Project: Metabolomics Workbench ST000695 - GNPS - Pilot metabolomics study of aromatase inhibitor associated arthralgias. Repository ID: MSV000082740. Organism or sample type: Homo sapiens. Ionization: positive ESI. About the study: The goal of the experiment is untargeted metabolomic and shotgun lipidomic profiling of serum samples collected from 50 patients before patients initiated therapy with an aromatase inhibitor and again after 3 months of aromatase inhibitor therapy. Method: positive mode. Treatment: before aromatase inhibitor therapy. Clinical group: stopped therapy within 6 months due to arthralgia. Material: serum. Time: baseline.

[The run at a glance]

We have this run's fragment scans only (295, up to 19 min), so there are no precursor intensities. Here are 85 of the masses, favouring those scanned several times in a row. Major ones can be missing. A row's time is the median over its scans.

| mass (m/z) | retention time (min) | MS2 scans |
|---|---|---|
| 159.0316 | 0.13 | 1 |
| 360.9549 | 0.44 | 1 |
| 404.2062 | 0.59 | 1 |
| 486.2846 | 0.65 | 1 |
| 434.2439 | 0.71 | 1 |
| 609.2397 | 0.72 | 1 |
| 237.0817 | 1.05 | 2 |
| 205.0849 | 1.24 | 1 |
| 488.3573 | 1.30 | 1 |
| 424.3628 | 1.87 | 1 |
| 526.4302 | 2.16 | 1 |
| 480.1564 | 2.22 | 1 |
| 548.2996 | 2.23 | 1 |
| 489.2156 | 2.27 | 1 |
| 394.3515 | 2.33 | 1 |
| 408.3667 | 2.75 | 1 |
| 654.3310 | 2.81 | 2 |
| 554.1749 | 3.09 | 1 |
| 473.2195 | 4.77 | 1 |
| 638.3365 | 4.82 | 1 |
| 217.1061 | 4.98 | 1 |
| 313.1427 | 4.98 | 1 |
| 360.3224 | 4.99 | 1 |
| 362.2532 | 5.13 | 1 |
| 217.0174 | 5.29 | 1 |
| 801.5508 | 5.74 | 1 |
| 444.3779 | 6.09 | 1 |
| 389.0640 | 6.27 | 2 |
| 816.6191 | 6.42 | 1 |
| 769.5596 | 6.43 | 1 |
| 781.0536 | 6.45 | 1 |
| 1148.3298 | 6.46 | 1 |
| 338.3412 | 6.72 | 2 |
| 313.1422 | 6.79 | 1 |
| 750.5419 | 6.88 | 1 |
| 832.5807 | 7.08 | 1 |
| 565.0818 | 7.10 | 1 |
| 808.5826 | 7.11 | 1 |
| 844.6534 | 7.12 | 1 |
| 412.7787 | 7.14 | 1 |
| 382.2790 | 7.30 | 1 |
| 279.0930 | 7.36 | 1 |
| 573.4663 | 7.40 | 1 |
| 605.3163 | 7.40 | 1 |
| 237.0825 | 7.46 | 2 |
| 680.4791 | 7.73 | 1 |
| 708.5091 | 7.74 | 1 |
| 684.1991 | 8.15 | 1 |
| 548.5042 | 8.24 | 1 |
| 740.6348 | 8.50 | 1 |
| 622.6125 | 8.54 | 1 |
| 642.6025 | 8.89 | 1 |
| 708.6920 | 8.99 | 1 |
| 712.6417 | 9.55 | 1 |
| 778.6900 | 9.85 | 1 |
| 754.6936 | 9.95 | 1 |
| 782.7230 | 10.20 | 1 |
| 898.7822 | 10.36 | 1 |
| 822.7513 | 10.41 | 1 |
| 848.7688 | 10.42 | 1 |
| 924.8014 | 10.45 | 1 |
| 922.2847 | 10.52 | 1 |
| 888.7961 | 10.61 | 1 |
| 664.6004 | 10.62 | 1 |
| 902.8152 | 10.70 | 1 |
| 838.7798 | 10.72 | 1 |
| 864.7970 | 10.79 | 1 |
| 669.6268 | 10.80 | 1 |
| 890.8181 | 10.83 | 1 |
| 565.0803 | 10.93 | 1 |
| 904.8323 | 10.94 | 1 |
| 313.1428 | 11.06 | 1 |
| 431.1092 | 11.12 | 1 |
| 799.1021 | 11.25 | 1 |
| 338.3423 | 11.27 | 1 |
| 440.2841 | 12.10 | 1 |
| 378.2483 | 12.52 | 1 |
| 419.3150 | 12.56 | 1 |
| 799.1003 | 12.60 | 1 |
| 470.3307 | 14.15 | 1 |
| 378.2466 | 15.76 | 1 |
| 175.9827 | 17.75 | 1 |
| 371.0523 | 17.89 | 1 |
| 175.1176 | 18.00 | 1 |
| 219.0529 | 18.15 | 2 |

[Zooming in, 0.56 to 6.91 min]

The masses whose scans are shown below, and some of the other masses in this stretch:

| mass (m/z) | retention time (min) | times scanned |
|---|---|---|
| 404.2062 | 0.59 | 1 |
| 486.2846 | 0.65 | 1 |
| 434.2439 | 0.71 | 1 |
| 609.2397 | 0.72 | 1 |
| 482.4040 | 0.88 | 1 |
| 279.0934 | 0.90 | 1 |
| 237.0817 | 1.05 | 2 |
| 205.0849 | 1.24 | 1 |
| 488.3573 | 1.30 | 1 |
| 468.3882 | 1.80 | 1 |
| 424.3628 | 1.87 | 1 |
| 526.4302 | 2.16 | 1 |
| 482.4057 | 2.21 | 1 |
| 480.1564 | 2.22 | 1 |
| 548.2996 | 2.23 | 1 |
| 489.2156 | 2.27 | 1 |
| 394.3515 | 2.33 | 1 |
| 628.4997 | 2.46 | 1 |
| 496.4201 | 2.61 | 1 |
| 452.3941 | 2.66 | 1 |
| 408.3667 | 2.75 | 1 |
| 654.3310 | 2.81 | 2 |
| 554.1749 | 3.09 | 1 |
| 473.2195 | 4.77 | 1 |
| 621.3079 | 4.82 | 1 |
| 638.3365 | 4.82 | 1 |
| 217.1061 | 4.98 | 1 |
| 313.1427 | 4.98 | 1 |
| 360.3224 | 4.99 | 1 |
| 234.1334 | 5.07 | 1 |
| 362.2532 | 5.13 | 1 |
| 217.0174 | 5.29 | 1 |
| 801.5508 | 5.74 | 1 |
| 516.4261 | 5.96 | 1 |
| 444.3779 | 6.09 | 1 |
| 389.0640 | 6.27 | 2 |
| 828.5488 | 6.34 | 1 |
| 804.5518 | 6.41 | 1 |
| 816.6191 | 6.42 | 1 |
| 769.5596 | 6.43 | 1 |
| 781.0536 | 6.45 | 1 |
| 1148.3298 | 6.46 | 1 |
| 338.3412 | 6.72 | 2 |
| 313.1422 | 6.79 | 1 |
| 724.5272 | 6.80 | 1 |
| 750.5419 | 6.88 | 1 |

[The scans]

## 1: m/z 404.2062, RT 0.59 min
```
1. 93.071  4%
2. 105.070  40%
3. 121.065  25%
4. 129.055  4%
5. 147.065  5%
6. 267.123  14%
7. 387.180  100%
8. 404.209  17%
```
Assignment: C22H30NO6+; most likely C22H26O6 as [M+NH4]+. No structure assigned.
Possible structures for C22H26O6 [M+NH4]+ (probability): Cc1ccc(C2OC3COC(c4ccc(C)cc4)OC3C(C(O)CO)O2)cc1, p=0.47; Cc1cccc(C2OC3COC(c4cccc(C)c4)OC3C(C(O)CO)O2)c1, p=0.06; Cc1ccccc1C1OC2COC(c3ccccc3C)OC2C(C(O)CO)O1, p=0.05; Cc1ccc(C2OCC(C3OC(c4ccc(C)cc4)OC3C(O)CO)O2)cc1, p=0.04; none of these, p=0.38
Assigned peaks: 105.070 C8H9+; 121.065 C8H9O+; 129.055 C6H9O3+; 147.065 C6H11O4+; 267.123 C14H19O5+ (loss of C8H11NO); 387.180 C22H27O6+ (loss of NH3); 404.209 precursor

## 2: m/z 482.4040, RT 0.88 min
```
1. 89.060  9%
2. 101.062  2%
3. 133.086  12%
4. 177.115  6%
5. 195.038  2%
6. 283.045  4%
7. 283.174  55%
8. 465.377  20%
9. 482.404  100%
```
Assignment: C25H56NO7+; most likely C25H52O7 as [M+NH4]+. No structure assigned.
Possible structures for C25H52O7 [M+NH4]+ (probability): CCCCCCCCCCCCCOCCOCCOCCOCCOCCOCCO, p=0.22; CCCCCCCCCCCC(C)OCCOCCOCCOCCOCCOCCO (in silico), p=0.10; none of these, p=0.68
Assigned peaks: 283.174 C12H27O7+ (loss of C13H29N); 465.377 C25H53O7+ (loss of NH3); 482.404 precursor

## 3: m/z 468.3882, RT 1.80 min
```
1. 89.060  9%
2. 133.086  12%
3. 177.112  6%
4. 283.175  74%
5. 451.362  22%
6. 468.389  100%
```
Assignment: C24H54NO7+; most likely C24H50O7 as [M+NH4]+. No structure assigned. Likely class: Organooxygen compounds.
Possible structures for C24H50O7 [M+NH4]+ (probability): Hexaethylene glycol monododecyl ether, CCCCCCCCCCCCOCCOCCOCCOCCOCCOCCO, p=0.45; CCCCCCCCCCC(C)OCCOCCOCCOCCOCCOCCO (in silico), p=0.04; CCCCCCCC(CCCC)OCCOCCOCCOCCOCCOCCO, p=0.03; none of these, p=0.48
Assigned peaks: 283.175 C12H27O7+ (loss of C12H27N); 451.362 C24H51O7+ (loss of NH3); 468.389 precursor

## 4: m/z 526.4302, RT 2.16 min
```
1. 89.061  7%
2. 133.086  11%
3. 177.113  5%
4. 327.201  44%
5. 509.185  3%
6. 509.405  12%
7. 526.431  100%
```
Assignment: C27H60NO8+; most likely C27H56O8 as [M+NH4]+. No structure assigned. Likely class: Organooxygen compounds.
Assigned peaks: 327.201 C14H31O8+ (loss of C13H29N); 509.405 C27H57O8+ (loss of NH3); 526.431 precursor

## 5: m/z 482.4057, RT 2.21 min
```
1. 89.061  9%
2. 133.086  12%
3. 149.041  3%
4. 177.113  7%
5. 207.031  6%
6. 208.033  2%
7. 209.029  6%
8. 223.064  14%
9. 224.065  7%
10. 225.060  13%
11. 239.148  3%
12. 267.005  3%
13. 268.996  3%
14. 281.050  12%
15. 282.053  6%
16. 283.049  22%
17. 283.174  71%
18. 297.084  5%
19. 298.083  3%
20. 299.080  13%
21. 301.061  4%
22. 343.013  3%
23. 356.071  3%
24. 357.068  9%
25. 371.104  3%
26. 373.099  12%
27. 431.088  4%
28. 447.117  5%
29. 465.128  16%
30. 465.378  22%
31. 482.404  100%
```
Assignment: C25H56NO7+; most likely C25H52O7 as [M+NH4]+. No structure assigned.
Possible structures for C25H52O7 [M+NH4]+ (probability): CCCCCCCCCCCCCOCCOCCOCCOCCOCCOCCO, p=0.28; CCCCCCCCCCCC(C)OCCOCCOCCOCCOCCOCCO (in silico), p=0.05; none of these, p=0.67
Assigned peaks: 283.174 C12H27O7+ (loss of C13H29N); 465.378 C25H53O7+ (loss of NH3); 482.404 precursor

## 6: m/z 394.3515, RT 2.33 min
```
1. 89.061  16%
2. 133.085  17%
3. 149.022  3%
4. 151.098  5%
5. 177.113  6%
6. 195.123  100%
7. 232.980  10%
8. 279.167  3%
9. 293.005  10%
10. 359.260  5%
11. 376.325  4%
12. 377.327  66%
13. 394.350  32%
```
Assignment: C21H48NO5+; most likely C21H44O5 as [M+NH4]+. No structure assigned.
Possible structures for C21H44O5 [M+NH4]+ (probability): 2-[2-[2-(2-tridecoxyethoxy)ethoxy]ethoxy]ethanol, CCCCCCCCCCCCCOCCOCCOCCOCCO, p=0.26; 2-[2-[2-[2-(11-methyldodecoxy)ethoxy]ethoxy]ethoxy]ethanol, CC(C)CCCCCCCCCCOCCOCCOCCOCCO, p=0.03; none of these, p=0.71
Assigned peaks: 151.098 C6H15O4+; 195.123 C8H19O5+ (loss of C13H29N); 377.327 C21H45O5+ (loss of NH3); 394.350 precursor

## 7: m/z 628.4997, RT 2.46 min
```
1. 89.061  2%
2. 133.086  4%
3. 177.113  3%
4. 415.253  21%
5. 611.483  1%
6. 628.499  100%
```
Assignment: C32H70NO10+; most likely C32H66O10 as [M+NH4]+. No structure assigned.
Possible structures for C32H66O10 [M+NH4]+ (probability): CCCCCCCCCCCCCCOCCOCCOCCOCCOCCOCCOCCOCCOCCO, p=0.39; CCCCCCCCCCCCC(C)OCCOCCOCCOCCOCCOCCOCCOCCOCCO (in silico), p=0.04; none of these, p=0.57
Assigned peaks: 133.086 C6H13O3+; 177.113 C8H17O4+; 415.253 C18H39O10+; 628.499 precursor

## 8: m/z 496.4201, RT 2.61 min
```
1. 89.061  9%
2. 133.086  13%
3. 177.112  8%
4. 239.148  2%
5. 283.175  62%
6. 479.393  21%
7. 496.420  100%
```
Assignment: C26H58NO7+; most likely C26H54O7 as [M+NH4]+. No structure assigned.
Assigned peaks: 283.175 C12H27O7+; 479.393 C26H55O7+ (loss of NH3); 496.420 precursor

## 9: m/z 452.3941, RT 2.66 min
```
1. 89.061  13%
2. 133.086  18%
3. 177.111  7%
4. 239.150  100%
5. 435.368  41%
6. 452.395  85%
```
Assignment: C24H54NO6+; most likely C24H50O6 as [M+NH4]+. No structure assigned.
Possible structures for C24H50O6 [M+NH4]+ (probability): CCCCCCCCCCCCCCOCCOCCOCCOCCOCCO, p=0.43; CCCCCCCCCCCCC(C)OCCOCCOCCOCCOCCO (in silico), p=0.05; none of these, p=0.52
Assigned peaks: 239.150 C10H23O6+; 435.368 C24H51O6+ (loss of NH3); 452.395 precursor

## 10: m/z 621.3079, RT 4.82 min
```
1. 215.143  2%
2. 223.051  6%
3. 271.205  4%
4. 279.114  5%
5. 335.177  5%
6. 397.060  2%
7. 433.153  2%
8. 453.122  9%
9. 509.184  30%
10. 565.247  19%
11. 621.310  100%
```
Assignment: C33H51O7P2+; most likely C33H50O7P2 as [M+H]+. No structure assigned.
Assigned peaks: 215.143 C15H19O+; 271.205 C19H27O+; 397.060 C17H19O7P2+; 433.153 C19H31O7P2+ (loss of C14H20); 453.122 C21H27O7P2+ (loss of C12H24); 509.184 C25H35O7P2+ (loss of C8H16); 565.247 C29H43O7P2+ (loss of C4H8); 621.310 precursor

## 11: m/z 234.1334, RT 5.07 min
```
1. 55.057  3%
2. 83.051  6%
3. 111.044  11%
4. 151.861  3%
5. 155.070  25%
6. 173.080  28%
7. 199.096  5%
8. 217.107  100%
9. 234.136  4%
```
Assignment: The ion is C10H20NO5+.
Assigned peaks: 111.044 C6H7O2+; 155.070 C8H11O3+; 173.080 C8H13O4+ (loss of C2H7NO); 199.096 C10H15O4+ (loss of H2O + NH3); 217.107 C10H17O5+ (loss of NH3); 234.136 precursor

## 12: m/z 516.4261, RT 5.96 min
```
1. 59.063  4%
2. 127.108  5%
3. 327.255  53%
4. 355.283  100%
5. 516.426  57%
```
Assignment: C29H58NO6+; most likely C29H54O6 as [M+NH4]+. No structure assigned. Likely class: Glycerolipids.
Assigned peaks: 327.255 C19H35O4+ (loss of C10H23NO2); 355.283 C21H39O4+ (loss of C8H19NO2); 516.426 precursor

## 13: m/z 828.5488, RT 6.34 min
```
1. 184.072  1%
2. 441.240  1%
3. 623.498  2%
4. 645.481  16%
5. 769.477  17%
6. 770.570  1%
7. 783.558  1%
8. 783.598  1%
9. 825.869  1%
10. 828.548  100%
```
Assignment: C46H80NNaO8P+; most likely C46H80NO8P as [M+Na]+. No structure assigned.
Assigned peaks: 769.477 C43H71NaO8P+ (loss of C3H9N); 828.548 precursor

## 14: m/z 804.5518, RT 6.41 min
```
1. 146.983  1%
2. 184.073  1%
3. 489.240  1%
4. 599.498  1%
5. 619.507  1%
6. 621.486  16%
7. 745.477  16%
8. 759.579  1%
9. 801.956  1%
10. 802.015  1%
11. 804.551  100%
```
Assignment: C44H80NNaO8P+; most likely C44H80NO8P as [M+Na]+. No structure assigned. Likely class: Glycerophospholipids.
Assigned peaks: 146.983 C2H5NaO4P+; 745.477 C41H71NaO8P+ (loss of C3H9N); 804.551 precursor

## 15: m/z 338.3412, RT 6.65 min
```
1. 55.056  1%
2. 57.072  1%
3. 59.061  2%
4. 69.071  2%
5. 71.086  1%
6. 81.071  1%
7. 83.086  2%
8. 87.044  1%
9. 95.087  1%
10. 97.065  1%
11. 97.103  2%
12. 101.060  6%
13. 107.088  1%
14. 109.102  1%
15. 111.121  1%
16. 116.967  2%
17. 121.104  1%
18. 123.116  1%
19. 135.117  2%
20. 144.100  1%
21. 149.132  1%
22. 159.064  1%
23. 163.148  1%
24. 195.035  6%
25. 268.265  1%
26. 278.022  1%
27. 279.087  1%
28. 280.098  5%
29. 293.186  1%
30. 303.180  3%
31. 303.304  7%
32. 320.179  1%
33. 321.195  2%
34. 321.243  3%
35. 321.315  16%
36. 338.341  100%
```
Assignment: The ion is C22H44NO+.
Assigned peaks: 69.071 C5H9+; 71.086 C5H11+; 81.071 C6H9+; 83.086 C6H11+; 97.065 C6H9O+; 109.102 C8H13+; 123.116 C9H15+; 135.117 C10H15+; 149.132 C11H17+; 163.148 C12H19+; 268.265 C17H34NO+ (loss of C5H10); 303.304 C22H39+ (loss of H2O + NH3); 321.315 C22H41O+ (loss of NH3); 338.341 precursor

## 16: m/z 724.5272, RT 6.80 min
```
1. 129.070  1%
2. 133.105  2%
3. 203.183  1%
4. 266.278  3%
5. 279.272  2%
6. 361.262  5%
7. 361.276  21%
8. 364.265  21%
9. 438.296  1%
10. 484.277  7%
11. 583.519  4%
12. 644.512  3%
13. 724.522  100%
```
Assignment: Tentative: PE O-36:5 (C41H74NO7P, [M+H]+).
Assigned peaks: 361.276 C23H37O3+; 364.265 C25H34NO+; 438.296 C21H45NO6P+; 724.522 precursor

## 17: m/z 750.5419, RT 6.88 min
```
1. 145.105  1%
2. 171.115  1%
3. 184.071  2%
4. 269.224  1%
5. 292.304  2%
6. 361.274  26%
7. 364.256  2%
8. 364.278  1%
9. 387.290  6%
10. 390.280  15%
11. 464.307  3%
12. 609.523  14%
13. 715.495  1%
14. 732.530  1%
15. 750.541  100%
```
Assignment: The ion is C43H77NO7P+.
Assigned peaks: 361.274 C23H37O3+; 387.290 C25H39O3+; 464.307 C27H45O4P+•; 732.530 C43H75NO6P+ (loss of H2O); 750.541 precursor

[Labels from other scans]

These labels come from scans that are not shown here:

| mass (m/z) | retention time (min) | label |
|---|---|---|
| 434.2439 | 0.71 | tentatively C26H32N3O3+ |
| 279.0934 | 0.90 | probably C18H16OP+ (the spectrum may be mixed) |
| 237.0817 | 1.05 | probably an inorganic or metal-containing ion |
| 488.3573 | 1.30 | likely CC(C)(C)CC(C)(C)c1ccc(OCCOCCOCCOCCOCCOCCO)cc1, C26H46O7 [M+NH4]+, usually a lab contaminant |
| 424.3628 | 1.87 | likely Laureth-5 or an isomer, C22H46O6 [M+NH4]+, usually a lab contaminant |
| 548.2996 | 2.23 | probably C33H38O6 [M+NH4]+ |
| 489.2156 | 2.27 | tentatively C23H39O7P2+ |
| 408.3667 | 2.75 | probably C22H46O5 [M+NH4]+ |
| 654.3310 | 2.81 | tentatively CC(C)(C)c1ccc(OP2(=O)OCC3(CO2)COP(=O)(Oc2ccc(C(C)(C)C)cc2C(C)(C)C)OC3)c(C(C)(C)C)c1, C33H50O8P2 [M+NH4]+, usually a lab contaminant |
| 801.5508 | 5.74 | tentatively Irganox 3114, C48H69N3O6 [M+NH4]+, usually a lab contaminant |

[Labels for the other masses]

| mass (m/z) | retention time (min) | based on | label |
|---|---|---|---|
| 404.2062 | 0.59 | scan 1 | probably C22H26O6 [M+NH4]+ |
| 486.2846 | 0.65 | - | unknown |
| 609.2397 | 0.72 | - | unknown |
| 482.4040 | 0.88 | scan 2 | probably C25H52O7 [M+NH4]+ |
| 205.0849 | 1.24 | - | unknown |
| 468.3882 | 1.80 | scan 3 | probably C24H50O7 [M+NH4]+ |
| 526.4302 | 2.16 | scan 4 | probably C27H56O8 [M+NH4]+ |
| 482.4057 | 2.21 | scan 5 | probably C25H52O7 [M+NH4]+ |
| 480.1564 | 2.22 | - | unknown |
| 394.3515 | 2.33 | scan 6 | probably C21H44O5 [M+NH4]+ |
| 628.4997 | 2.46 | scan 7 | probably C32H66O10 [M+NH4]+ |
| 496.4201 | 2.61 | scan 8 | probably C26H54O7 [M+NH4]+ |
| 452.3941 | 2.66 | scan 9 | probably C24H50O6 [M+NH4]+ |
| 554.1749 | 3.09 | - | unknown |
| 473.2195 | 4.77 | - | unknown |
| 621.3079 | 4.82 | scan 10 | probably C33H50O7P2 [M+H]+ |
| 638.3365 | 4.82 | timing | probably [M+NH4]+ of the molecule that gives 621.3079 (C33H50O7P2) |
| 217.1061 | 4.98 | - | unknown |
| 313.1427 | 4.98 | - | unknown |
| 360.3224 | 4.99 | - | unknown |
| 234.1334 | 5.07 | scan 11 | C10H20NO5+ |
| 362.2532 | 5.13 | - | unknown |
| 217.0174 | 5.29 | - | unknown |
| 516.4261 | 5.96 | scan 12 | probably C29H54O6 [M+NH4]+ |
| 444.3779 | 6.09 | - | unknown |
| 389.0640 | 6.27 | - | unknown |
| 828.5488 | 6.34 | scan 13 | probably C46H80NO8P [M+Na]+ |
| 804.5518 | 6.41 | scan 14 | probably C44H80NO8P [M+Na]+ |
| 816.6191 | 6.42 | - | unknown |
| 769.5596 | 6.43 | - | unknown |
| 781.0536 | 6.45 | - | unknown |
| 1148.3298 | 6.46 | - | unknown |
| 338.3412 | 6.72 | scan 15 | C22H44NO+ |
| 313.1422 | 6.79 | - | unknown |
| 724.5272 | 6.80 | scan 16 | tentatively PE O-36:5 or an isomer, C41H74NO7P [M+H]+ |
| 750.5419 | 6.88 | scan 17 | C43H77NO7P+ |

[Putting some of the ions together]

- At 4.82 min, 2 masses probably come from one molecule, C33H50O7P2: 621.3079 [M+H]+ and 638.3365 [M+NH4]+.